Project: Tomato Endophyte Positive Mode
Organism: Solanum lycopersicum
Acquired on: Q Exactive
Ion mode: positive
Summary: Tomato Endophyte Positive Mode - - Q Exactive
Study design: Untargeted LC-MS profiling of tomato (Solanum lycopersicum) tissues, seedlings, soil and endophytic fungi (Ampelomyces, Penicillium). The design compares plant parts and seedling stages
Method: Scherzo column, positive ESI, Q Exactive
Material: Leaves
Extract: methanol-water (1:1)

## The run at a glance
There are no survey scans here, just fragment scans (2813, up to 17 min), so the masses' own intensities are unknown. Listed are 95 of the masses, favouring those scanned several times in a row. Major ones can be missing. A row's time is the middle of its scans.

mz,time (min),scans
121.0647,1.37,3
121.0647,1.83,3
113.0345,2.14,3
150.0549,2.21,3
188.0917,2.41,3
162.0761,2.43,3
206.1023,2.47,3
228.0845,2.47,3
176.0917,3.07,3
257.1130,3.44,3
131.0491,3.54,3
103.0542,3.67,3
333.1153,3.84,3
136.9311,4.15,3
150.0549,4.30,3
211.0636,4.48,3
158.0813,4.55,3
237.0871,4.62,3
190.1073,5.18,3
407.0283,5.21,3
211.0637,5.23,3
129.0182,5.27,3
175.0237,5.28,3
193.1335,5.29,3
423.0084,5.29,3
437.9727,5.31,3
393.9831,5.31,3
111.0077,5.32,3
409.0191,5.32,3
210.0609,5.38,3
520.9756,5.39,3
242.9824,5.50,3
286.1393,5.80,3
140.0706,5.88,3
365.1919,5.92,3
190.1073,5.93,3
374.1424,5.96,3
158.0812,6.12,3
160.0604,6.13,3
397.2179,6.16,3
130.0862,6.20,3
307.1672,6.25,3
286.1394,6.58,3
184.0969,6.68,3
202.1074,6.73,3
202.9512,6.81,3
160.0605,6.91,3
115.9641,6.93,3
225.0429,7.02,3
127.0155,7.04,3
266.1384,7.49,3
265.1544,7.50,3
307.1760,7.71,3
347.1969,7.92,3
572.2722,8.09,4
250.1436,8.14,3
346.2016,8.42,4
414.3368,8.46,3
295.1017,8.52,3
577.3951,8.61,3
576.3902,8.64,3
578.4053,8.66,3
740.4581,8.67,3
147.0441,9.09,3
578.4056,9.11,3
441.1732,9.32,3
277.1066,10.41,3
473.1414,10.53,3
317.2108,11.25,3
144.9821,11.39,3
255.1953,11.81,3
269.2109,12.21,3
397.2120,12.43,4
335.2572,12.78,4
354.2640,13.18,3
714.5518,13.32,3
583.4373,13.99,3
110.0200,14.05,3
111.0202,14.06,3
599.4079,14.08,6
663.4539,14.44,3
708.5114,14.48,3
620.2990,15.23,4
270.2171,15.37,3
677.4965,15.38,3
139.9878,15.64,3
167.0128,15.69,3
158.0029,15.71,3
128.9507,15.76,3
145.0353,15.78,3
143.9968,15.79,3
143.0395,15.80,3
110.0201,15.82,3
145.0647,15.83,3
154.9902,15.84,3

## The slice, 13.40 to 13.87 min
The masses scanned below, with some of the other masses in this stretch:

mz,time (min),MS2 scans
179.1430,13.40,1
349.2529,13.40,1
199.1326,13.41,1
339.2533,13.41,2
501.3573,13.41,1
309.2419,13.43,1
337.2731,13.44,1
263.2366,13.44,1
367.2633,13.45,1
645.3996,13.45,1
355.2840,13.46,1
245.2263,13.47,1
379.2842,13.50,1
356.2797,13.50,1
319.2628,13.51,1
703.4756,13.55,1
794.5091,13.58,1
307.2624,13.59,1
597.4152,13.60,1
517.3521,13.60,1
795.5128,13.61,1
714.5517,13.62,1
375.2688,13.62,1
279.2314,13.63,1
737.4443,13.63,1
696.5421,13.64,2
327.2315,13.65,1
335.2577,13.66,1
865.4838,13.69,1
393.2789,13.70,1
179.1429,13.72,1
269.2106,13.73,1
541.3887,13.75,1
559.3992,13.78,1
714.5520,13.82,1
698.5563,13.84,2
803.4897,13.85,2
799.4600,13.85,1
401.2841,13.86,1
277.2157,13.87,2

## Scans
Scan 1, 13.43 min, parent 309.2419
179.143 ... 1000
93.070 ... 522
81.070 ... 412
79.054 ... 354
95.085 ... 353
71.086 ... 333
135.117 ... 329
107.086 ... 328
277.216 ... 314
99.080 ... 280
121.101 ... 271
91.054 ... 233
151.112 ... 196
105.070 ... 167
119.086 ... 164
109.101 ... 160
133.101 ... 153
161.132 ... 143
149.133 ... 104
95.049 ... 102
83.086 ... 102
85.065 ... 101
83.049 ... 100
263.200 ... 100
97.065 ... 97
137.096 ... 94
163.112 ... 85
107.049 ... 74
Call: Level 3: related to FA 18:3;O, with +CH2 (+14.0157 Da). So [M+H]+ of C19H32O3. Most simply one more CH2 (methylated form or homolog), position undetermined. Treat the relationship as a lead only.
Peak assignments: 277.216: C18H29O2+; 179.143: C12H19O+; 163.112: C11H15O+; 161.132: C12H17+; 151.112: C10H15O+; 149.133: C11H17+; 137.096: C9H13O+; 135.117: C10H15+; 133.101: C10H13+; 121.101: C9H13+; 119.086: C9H11+; 109.101: C8H13+; 107.086: C8H11+; 107.049: C7H7O+; 105.070: C8H9+; 99.080: C6H11O+; 97.065: C6H9O+; 95.085: C7H11+; 95.049: C6H7O+; 93.070: C7H9+; 91.054: C7H7+; 83.086: C6H11+; 83.049: C5H7O+; 81.070: C6H9+; 79.054: C6H7+; 71.086: C5H11+

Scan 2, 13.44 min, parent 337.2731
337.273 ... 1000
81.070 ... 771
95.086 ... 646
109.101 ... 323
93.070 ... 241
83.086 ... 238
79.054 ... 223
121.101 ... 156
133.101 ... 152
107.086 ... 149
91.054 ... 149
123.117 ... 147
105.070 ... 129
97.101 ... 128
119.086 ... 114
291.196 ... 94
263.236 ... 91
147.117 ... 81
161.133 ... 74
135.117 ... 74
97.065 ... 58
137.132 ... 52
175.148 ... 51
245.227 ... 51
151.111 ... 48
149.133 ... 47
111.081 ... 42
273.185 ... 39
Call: A weak lead: MG 18:2, C21H38O4, [M+H-H2O]+. Estimated probability 0.58.
Peak assignments: 337.273: precursor; 263.236: C18H31O+; 245.227: C18H29+; 175.148: C13H19+; 161.133: C12H17+; 151.111: C10H15O+; 149.133: C11H17+; 147.117: C11H15+; 137.132: C10H17+; 135.117: C10H15+; 133.101: C10H13+; 123.117: C9H15+; 121.101: C9H13+; 119.086: C9H11+; 111.081: C7H11O+; 109.101: C8H13+; 107.086: C8H11+; 105.070: C8H9+; 97.101: C7H13+; 97.065: C6H9O+; 95.086: C7H11+; 93.070: C7H9+; 91.054: C7H7+; 83.086: C6H11+; 81.070: C6H9+; 79.054: C6H7+

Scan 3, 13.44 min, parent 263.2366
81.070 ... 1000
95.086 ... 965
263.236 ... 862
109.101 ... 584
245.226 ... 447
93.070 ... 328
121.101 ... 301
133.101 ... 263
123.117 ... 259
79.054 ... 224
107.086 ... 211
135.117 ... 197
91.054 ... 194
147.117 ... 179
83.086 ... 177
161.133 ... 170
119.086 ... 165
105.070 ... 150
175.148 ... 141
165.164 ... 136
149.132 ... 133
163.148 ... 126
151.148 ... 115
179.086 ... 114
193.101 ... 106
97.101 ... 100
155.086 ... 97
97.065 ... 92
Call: Ion formula C18H31O+; adduct and structure open. Estimated probability 1.00.
Peak assignments: 263.236: precursor; 245.226: C18H29+; 175.148: C13H19+; 165.164: C12H21+; 163.148: C12H19+; 161.133: C12H17+; 151.148: C11H19+; 149.132: C11H17+; 147.117: C11H15+; 135.117: C10H15+; 133.101: C10H13+; 123.117: C9H15+; 121.101: C9H13+; 119.086: C9H11+; 109.101: C8H13+; 107.086: C8H11+; 105.070: C8H9+; 97.101: C7H13+; 97.065: C6H9O+; 95.086: C7H11+; 93.070: C7H9+; 91.054: C7H7+; 83.086: C6H11+; 81.070: C6H9+; 79.054: C6H7+

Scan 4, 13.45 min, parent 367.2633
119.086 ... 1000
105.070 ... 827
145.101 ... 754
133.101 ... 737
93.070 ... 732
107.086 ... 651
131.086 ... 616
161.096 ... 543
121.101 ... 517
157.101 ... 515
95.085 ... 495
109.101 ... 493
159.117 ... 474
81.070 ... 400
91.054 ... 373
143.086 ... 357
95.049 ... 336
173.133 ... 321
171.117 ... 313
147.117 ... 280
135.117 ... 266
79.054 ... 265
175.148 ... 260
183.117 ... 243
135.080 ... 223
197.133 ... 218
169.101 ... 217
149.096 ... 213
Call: Ion formula C25H35O2+; adduct and structure open. Estimated probability 0.99. Class: Prenol lipids.
Structure candidates, most likely first: CC(C=O)=CC=CC=C(C)C=CC=C(C)C=CC1C(C)=CC(O)CC1(C)C as [M+H]+: 0.19; CC(C=O)=CC=CC=C(C)C=CC=C(C)C=CC1(O)C(C)(C)CCCC1(C)O as [M+H-H2O]+: 0.08; other: 0.73
Peak assignments: 197.133: C15H17+; 183.117: C14H15+; 175.148: C13H19+; 173.133: C13H17+; 171.117: C13H15+; 169.101: C13H13+; 161.096: C11H13O+; 159.117: C12H15+; 157.101: C12H13+; 149.096: C10H13O+; 147.117: C11H15+; 145.101: C11H13+; 143.086: C11H11+; 135.117: C10H15+; 135.080: C9H11O+; 133.101: C10H13+; 131.086: C10H11+; 121.101: C9H13+; 119.086: C9H11+; 109.101: C8H13+; 107.086: C8H11+; 105.070: C8H9+; 95.085: C7H11+; 95.049: C6H7O+; 93.070: C7H9+; 91.054: C7H7+; 81.070: C6H9+; 79.054: C6H7+

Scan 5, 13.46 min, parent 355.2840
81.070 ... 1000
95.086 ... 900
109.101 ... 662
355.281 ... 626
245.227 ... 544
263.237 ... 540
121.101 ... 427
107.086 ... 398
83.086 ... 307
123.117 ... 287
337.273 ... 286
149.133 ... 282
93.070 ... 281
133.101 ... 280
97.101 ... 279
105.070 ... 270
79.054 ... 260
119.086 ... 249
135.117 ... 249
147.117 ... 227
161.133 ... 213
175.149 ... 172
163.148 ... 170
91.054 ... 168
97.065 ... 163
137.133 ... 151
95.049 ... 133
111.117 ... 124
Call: Elutes with scan 2, and the two masses fit one molecule, C21H38O4, as [M+H-H2O]+ there and [M+H]+ here. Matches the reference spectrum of MG 18:2: C21H38O4, ion [M+H]+. Double-bond position and branching are not determined. Class: monoacylglycerol.
Peak assignments: 355.281: precursor; 337.273: C21H37O3+; 263.237: C18H31O+; 245.227: C18H29+; 175.149: C13H19+; 163.148: C12H19+; 161.133: C12H17+; 149.133: C11H17+; 147.117: C11H15+; 137.133: C10H17+; 135.117: C10H15+; 133.101: C10H13+; 123.117: C9H15+; 121.101: C9H13+; 119.086: C9H11+; 111.117: C8H15+; 109.101: C8H13+; 107.086: C8H11+; 105.070: C8H9+; 97.101: C7H13+; 97.065: C6H9O+; 95.086: C7H11+; 93.070: C7H9+; 91.054: C7H7+; 83.086: C6H11+; 81.070: C6H9+; 79.054: C6H7+

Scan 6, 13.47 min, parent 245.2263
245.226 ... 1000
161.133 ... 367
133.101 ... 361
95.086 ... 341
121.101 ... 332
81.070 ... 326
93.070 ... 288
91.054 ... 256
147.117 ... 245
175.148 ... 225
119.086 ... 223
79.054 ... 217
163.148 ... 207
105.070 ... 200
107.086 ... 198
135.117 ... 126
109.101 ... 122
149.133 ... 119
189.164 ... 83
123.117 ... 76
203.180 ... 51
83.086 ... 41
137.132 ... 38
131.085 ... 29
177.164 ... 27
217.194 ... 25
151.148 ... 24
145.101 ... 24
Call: Ion formula C18H29+; adduct and structure open. Estimated probability 1.00.
Peak assignments: 245.226: precursor; 217.194: C16H25+; 203.180: C15H23+; 189.164: C14H21+; 177.164: C13H21+; 175.148: C13H19+; 163.148: C12H19+; 161.133: C12H17+; 151.148: C11H19+; 149.133: C11H17+; 147.117: C11H15+; 145.101: C11H13+; 137.132: C10H17+; 135.117: C10H15+; 133.101: C10H13+; 131.085: C10H11+; 123.117: C9H15+; 121.101: C9H13+; 119.086: C9H11+; 109.101: C8H13+; 107.086: C8H11+; 105.070: C8H9+; 95.086: C7H11+; 93.070: C7H9+; 91.054: C7H7+; 83.086: C6H11+; 81.070: C6H9+; 79.054: C6H7+

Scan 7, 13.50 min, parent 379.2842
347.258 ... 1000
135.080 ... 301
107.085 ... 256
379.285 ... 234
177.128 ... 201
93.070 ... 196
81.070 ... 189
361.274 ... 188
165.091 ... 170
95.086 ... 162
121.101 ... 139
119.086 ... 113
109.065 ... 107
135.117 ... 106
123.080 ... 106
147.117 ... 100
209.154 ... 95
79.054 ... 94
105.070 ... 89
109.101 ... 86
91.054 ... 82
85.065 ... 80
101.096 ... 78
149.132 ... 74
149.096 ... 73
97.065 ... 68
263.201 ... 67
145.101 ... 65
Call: Ion formula C23H39O4+; adduct and structure open. Estimated probability 0.99.
Peak assignments: 379.285: precursor; 361.274: C23H37O3+; 347.258: C22H35O3+; 263.201: C17H27O2+; 209.154: C13H21O2+; 177.128: C12H17O+; 165.091: C10H13O2+; 149.132: C11H17+; 149.096: C10H13O+; 147.117: C11H15+; 145.101: C11H13+; 135.117: C10H15+; 135.080: C9H11O+; 123.080: C8H11O+; 121.101: C9H13+; 119.086: C9H11+; 109.101: C8H13+; 109.065: C7H9O+; 107.085: C8H11+; 105.070: C8H9+; 101.096: C6H13O+; 97.065: C6H9O+; 95.086: C7H11+; 93.070: C7H9+; 91.054: C7H7+; 85.065: C5H9O+; 81.070: C6H9+; 79.054: C6H7+

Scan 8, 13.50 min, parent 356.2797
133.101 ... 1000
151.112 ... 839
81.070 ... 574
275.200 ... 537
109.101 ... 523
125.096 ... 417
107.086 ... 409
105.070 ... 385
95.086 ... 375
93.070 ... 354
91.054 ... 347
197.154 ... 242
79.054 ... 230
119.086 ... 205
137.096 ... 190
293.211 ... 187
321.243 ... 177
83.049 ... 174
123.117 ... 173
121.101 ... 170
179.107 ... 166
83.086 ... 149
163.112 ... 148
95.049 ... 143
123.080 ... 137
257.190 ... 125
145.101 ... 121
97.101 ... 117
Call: A weak lead: FA 18:3;O2 ethyl ester, C20H34O4, [M+NH4]+. Estimated probability 0.50.
Peak assignments: 321.243: C20H33O3+; 293.211: C18H29O3+; 275.200: C18H27O2+; 257.190: C18H25O+; 197.154: C12H21O2+; 179.107: C11H15O2+; 163.112: C11H15O+; 151.112: C10H15O+; 145.101: C11H13+; 137.096: C9H13O+; 133.101: C10H13+; 125.096: C8H13O+; 123.117: C9H15+; 123.080: C8H11O+; 121.101: C9H13+; 119.086: C9H11+; 109.101: C8H13+; 107.086: C8H11+; 105.070: C8H9+; 97.101: C7H13+; 95.086: C7H11+; 95.049: C6H7O+; 93.070: C7H9+; 91.054: C7H7+; 83.086: C6H11+; 83.049: C5H7O+; 81.070: C6H9+; 79.054: C6H7+

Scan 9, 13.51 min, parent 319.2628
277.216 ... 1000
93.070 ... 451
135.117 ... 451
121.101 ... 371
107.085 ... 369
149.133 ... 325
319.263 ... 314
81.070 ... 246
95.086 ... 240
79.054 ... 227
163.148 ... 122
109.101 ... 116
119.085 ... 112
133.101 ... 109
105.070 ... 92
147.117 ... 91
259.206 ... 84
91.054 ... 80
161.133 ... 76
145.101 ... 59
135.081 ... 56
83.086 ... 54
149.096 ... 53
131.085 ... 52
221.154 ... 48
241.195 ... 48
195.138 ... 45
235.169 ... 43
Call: Elutes with scan 5, and together they fit one molecule, C21H38O4, as [M+H]+ there and [M+H-2H2O]+ here. The ion is then C21H35O2+.
Peak assignments: 319.263: precursor; 277.216: C18H29O2+; 259.206: C18H27O+; 241.195: C18H25+; 235.169: C15H23O2+; 221.154: C14H21O2+; 195.138: C12H19O2+; 163.148: C12H19+; 161.133: C12H17+; 149.133: C11H17+; 149.096: C10H13O+; 147.117: C11H15+; 145.101: C11H13+; 135.117: C10H15+; 133.101: C10H13+; 131.085: C10H11+; 121.101: C9H13+; 119.085: C9H11+; 109.101: C8H13+; 107.085: C8H11+; 105.070: C8H9+; 95.086: C7H11+; 93.070: C7H9+; 91.054: C7H7+; 83.086: C6H11+; 81.070: C6H9+; 79.054: C6H7+

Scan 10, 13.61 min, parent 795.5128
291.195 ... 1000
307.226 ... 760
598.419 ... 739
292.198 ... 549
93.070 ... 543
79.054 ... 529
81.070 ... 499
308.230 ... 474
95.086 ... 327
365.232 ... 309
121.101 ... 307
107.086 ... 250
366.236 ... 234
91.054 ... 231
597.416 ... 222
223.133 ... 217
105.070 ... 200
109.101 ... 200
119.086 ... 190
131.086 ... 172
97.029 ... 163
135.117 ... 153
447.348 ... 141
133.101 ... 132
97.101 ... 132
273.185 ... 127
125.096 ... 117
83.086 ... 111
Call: Low-mass fragments fit 135.117 C10H15+, 133.101 C10H13+, 131.086 C10H11+, 125.096 C8H13O+, 121.101 C9H13+, 119.086 C9H11+, 109.101 C8H13+, 107.086 C8H11+, 105.070 C8H9+, 97.101 C7H13+, 97.029 C5H5O2+, 95.086 C7H11+, 93.070 C7H9+, 91.054 C7H7+, 83.086 C6H11+, 81.070 C6H9+, 79.054 C6H7+. Often a marker: 91.054 (benzyl or tropylium); isomers are possible. Formula: undetermined. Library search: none.

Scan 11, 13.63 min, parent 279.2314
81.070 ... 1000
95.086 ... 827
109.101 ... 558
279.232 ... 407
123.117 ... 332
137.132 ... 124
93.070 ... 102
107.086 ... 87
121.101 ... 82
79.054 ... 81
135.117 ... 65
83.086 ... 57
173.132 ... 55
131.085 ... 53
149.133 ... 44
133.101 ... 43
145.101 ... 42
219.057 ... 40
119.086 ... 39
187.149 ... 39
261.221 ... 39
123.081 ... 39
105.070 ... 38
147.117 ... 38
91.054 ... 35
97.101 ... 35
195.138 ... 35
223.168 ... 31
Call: FA 18:3, C18H30O2, [M+H]+ (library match). Class: fatty acid.
Peak assignments: 279.232: precursor; 261.221: C18H29O+; 195.138: C12H19O2+; 149.133: C11H17+; 147.117: C11H15+; 145.101: C11H13+; 137.132: C10H17+; 135.117: C10H15+; 133.101: C10H13+; 131.085: C10H11+; 123.117: C9H15+; 123.081: C8H11O+; 121.101: C9H13+; 119.086: C9H11+; 109.101: C8H13+; 107.086: C8H11+; 105.070: C8H9+; 97.101: C7H13+; 95.086: C7H11+; 93.070: C7H9+; 91.054: C7H7+; 83.086: C6H11+; 81.070: C6H9+; 79.054: C6H7+

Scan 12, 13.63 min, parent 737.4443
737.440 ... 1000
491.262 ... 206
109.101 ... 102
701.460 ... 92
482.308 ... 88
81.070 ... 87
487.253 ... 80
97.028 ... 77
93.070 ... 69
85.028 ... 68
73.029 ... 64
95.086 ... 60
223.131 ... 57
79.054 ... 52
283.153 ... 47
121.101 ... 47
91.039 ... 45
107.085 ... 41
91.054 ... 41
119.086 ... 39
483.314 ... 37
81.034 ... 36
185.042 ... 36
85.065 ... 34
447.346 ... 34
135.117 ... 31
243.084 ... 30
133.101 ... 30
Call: Low-mass fragments fit 135.117 C10H15+, 133.101 C10H13+, 121.101 C9H13+, 119.086 C9H11+, 109.101 C8H13+, 107.085 C8H11+, 97.028 C5H5O2+, 95.086 C7H11+, 93.070 C7H9+, 91.054 C7H7+, 91.039 C3H7O3+, 85.065 C5H9O+, 85.028 C4H5O2+, 81.070 C6H9+, 81.034 C5H5O+, 79.054 C6H7+, 73.029 C3H5O2+. Often a marker: 91.054 (benzyl or tropylium); isomers are possible. Formula: undetermined. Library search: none.

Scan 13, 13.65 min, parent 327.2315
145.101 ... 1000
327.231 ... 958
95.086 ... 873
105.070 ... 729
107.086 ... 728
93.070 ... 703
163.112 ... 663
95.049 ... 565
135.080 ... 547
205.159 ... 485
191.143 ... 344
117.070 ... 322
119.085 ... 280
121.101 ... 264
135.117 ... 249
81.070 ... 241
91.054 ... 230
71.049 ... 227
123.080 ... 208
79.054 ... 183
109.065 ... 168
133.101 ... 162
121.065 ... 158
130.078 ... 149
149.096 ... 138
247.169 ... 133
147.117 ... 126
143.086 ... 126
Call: C22H31O2+; most likely C22H30O2 as [M+H]+. No structure assigned. Estimated probability 0.76.
Peak assignments: 327.231: precursor; 247.169: C16H23O2+; 205.159: C14H21O+; 191.143: C13H19O+; 163.112: C11H15O+; 149.096: C10H13O+; 147.117: C11H15+; 145.101: C11H13+; 143.086: C11H11+; 135.117: C10H15+; 135.080: C9H11O+; 133.101: C10H13+; 130.078: C10H10+•; 123.080: C8H11O+; 121.101: C9H13+; 121.065: C8H9O+; 119.085: C9H11+; 117.070: C9H9+; 109.065: C7H9O+; 107.086: C8H11+; 105.070: C8H9+; 95.086: C7H11+; 95.049: C6H7O+; 93.070: C7H9+; 91.054: C7H7+; 81.070: C6H9+; 79.054: C6H7+; 71.049: C4H7O+

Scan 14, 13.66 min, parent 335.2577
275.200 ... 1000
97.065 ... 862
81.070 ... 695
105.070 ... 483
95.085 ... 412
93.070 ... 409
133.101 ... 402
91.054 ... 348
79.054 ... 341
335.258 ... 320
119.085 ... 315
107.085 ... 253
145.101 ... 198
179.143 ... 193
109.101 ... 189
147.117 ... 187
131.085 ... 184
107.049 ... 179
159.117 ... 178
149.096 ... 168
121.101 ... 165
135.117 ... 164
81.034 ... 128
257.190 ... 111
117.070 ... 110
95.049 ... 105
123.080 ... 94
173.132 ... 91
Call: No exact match. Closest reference: FA 18:2;O3 ([M+H-2H2O]+ 293.2111), shifted by +42.0470 (+C3H6). Ion formula C21H35O3+. Most simply C3H6 more (longer chain), position undetermined. Treat the relationship as a lead only.
Peak assignments: 335.258: precursor; 275.200: C18H27O2+; 257.190: C18H25O+; 179.143: C12H19O+; 173.132: C13H17+; 159.117: C12H15+; 149.096: C10H13O+; 147.117: C11H15+; 145.101: C11H13+; 135.117: C10H15+; 133.101: C10H13+; 131.085: C10H11+; 123.080: C8H11O+; 121.101: C9H13+; 119.085: C9H11+; 117.070: C9H9+; 109.101: C8H13+; 107.085: C8H11+; 107.049: C7H7O+; 105.070: C8H9+; 97.065: C6H9O+; 95.085: C7H11+; 95.049: C6H7O+; 93.070: C7H9+; 91.054: C7H7+; 81.070: C6H9+; 79.054: C6H7+

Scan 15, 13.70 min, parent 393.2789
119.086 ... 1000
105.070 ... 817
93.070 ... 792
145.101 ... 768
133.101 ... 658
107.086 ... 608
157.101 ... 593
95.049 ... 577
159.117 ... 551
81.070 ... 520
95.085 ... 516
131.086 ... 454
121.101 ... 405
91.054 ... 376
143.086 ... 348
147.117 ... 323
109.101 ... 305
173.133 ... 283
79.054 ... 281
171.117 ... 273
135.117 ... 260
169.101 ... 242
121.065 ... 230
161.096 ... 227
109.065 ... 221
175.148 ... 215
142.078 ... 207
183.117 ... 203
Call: C27H37O2+; most likely C27H36O2 as [M+H]+. No structure assigned. Estimated probability 0.75. Class: Prenol lipids.
Structure candidates for C27H36O2 [M+H]+, most likely first: 3-hydroxy-10'-apo-alpha-carotenal, CC(C=CC=O)=CC=CC=C(C)C=CC=C(C)C=CC1C(C)=CC(O)CC1(C)C: 0.37; other: 0.63
Peak assignments: 183.117: C14H15+; 175.148: C13H19+; 173.133: C13H17+; 171.117: C13H15+; 169.101: C13H13+; 161.096: C11H13O+; 159.117: C12H15+; 157.101: C12H13+; 147.117: C11H15+; 145.101: C11H13+; 143.086: C11H11+; 142.078: C11H10+•; 135.117: C10H15+; 133.101: C10H13+; 131.086: C10H11+; 121.101: C9H13+; 121.065: C8H9O+; 119.086: C9H11+; 109.101: C8H13+; 109.065: C7H9O+; 107.086: C8H11+; 105.070: C8H9+; 95.085: C7H11+; 95.049: C6H7O+; 93.070: C7H9+; 91.054: C7H7+; 81.070: C6H9+; 79.054: C6H7+

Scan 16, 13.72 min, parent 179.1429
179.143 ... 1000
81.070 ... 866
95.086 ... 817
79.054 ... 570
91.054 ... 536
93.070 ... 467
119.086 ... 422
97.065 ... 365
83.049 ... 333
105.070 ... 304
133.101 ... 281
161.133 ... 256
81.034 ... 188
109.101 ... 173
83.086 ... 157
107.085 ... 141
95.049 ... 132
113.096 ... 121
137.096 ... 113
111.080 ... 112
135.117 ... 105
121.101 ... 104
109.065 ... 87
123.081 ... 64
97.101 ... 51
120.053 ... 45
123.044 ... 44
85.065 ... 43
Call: Ion formula C12H19O+; adduct and structure open. Estimated probability 1.00.
Peak assignments: 179.143: precursor; 161.133: C12H17+; 137.096: C9H13O+; 135.117: C10H15+; 133.101: C10H13+; 123.081: C8H11O+; 121.101: C9H13+; 119.086: C9H11+; 113.096: C7H13O+; 111.080: C7H11O+; 109.101: C8H13+; 109.065: C7H9O+; 107.085: C8H11+; 105.070: C8H9+; 97.101: C7H13+; 97.065: C6H9O+; 95.086: C7H11+; 95.049: C6H7O+; 93.070: C7H9+; 91.054: C7H7+; 85.065: C5H9O+; 83.086: C6H11+; 83.049: C5H7O+; 81.070: C6H9+; 81.034: C5H5O+; 79.054: C6H7+

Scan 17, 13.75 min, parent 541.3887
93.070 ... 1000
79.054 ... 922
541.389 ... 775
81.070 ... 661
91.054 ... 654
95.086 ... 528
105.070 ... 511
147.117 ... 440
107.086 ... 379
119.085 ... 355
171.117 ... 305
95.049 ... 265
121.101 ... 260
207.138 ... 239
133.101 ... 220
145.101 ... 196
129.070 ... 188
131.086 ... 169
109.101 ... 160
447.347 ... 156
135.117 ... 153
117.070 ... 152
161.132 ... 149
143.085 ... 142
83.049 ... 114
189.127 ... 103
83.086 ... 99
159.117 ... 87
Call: Ion formula C34H53O5+; adduct and structure open. Estimated probability 0.98.
Peak assignments: 541.389: precursor; 447.347: C28H47O4+; 207.138: C13H19O2+; 189.127: C13H17O+; 171.117: C13H15+; 161.132: C12H17+; 159.117: C12H15+; 147.117: C11H15+; 145.101: C11H13+; 143.085: C11H11+; 135.117: C10H15+; 133.101: C10H13+; 131.086: C10H11+; 129.070: C10H9+; 121.101: C9H13+; 119.085: C9H11+; 117.070: C9H9+; 109.101: C8H13+; 107.086: C8H11+; 105.070: C8H9+; 95.086: C7H11+; 95.049: C6H7O+; 93.070: C7H9+; 91.054: C7H7+; 83.086: C6H11+; 83.049: C5H7O+; 81.070: C6H9+; 79.054: C6H7+

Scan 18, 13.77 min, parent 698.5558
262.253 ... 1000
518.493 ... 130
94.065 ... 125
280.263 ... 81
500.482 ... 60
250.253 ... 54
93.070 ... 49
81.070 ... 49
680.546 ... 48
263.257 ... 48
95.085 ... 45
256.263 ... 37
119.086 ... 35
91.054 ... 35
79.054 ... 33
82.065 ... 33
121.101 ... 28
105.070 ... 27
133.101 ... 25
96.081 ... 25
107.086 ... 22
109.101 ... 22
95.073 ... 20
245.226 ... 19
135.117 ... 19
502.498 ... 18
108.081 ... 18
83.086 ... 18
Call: C40H76NO8+; most likely C40H75NO8 as [M+H]+. No structure assigned. Estimated probability 0.99. Class: Sphingolipids.
Peak assignments: 680.546: C40H74NO7+; 518.493: C34H64NO2+; 500.482: C34H62NO+; 280.263: C18H34NO+; 262.253: C18H32N+; 250.253: C17H32N+; 95.085: C7H11+; 94.065: C6H8N+; 93.070: C7H9+; 81.070: C6H9+

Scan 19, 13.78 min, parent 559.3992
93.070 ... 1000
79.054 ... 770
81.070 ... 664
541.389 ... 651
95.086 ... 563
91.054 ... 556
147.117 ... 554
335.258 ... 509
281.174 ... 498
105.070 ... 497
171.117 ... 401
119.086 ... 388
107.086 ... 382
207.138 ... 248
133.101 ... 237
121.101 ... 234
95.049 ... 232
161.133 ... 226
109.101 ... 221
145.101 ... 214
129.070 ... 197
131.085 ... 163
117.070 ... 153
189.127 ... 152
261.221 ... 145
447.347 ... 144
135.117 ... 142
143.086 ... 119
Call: Tentative composition C34H55O6+. Estimated probability 0.81.
Peak assignments: 541.389: C34H53O5+; 447.347: C28H47O4+; 335.258: C21H35O3+; 281.174: C16H25O4+; 261.221: C18H29O+; 207.138: C13H19O2+; 189.127: C13H17O+; 171.117: C13H15+; 161.133: C12H17+; 147.117: C11H15+; 145.101: C11H13+; 143.086: C11H11+; 135.117: C10H15+; 133.101: C10H13+; 131.085: C10H11+; 129.070: C10H9+; 121.101: C9H13+; 119.086: C9H11+; 117.070: C9H9+; 109.101: C8H13+; 107.086: C8H11+; 105.070: C8H9+; 95.086: C7H11+; 95.049: C6H7O+; 93.070: C7H9+; 91.054: C7H7+; 81.070: C6H9+; 79.054: C6H7+

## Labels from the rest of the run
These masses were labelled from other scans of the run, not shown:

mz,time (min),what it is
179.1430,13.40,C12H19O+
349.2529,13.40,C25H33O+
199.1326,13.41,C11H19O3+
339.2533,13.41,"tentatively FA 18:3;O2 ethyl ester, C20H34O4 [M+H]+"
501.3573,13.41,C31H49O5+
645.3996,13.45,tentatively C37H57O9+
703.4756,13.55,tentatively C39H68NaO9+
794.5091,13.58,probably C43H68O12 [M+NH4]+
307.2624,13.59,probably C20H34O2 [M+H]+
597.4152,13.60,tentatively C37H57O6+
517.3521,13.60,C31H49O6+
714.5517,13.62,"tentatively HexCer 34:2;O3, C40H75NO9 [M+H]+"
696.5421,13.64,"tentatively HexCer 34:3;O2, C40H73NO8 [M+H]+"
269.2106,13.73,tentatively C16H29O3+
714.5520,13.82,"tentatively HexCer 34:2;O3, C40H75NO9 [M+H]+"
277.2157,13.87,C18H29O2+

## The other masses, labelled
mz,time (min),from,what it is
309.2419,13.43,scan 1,probably C19H32O3 [M+H]+
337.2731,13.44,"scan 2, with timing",probably [M+H-H2O]+ of the molecule that gives 355.2840 (putatively MG 18:2)
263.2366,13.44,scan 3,C18H31O+
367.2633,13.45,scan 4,C25H35O2+
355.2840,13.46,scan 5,"putatively MG 18:2, C21H38O4 [M+H]+"
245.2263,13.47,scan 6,C18H29+
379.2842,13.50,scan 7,C23H39O4+
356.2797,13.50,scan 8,"tentatively FA 18:3;O2 ethyl ester, C20H34O4 [M+NH4]+"
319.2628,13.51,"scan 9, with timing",probably [M+H-2H2O]+ of the molecule that gives 355.2840 (putatively MG 18:2)
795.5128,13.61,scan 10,unlabelled
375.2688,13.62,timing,probably [M+H-H2O]+ of the molecule that gives 393.2789 (C27H36O2)
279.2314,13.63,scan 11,"putatively FA 18:3, C18H30O2 [M+H]+"
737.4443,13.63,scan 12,unlabelled
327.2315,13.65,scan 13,probably C22H30O2 [M+H]+
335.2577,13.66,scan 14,C21H35O3+
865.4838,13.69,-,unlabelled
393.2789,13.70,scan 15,probably C27H36O2 [M+H]+
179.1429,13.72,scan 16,C12H19O+
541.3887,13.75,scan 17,C34H53O5+
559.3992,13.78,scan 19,tentatively C34H55O6+
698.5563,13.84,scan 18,probably C40H75NO8 [M+H]+
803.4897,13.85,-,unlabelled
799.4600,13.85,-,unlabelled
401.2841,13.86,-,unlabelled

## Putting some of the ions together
- At 13.46 min, 3 masses probably come from one molecule, putatively MG 18:2 (C21H38O4): 355.2840 [M+H]+, 337.2731 [M+H-H2O]+ and 319.2628 [M+H-2H2O]+.
- At 13.70 min, 2 masses probably come from one molecule, C27H36O2: 393.2789 [M+H]+ and 375.2688 [M+H-H2O]+.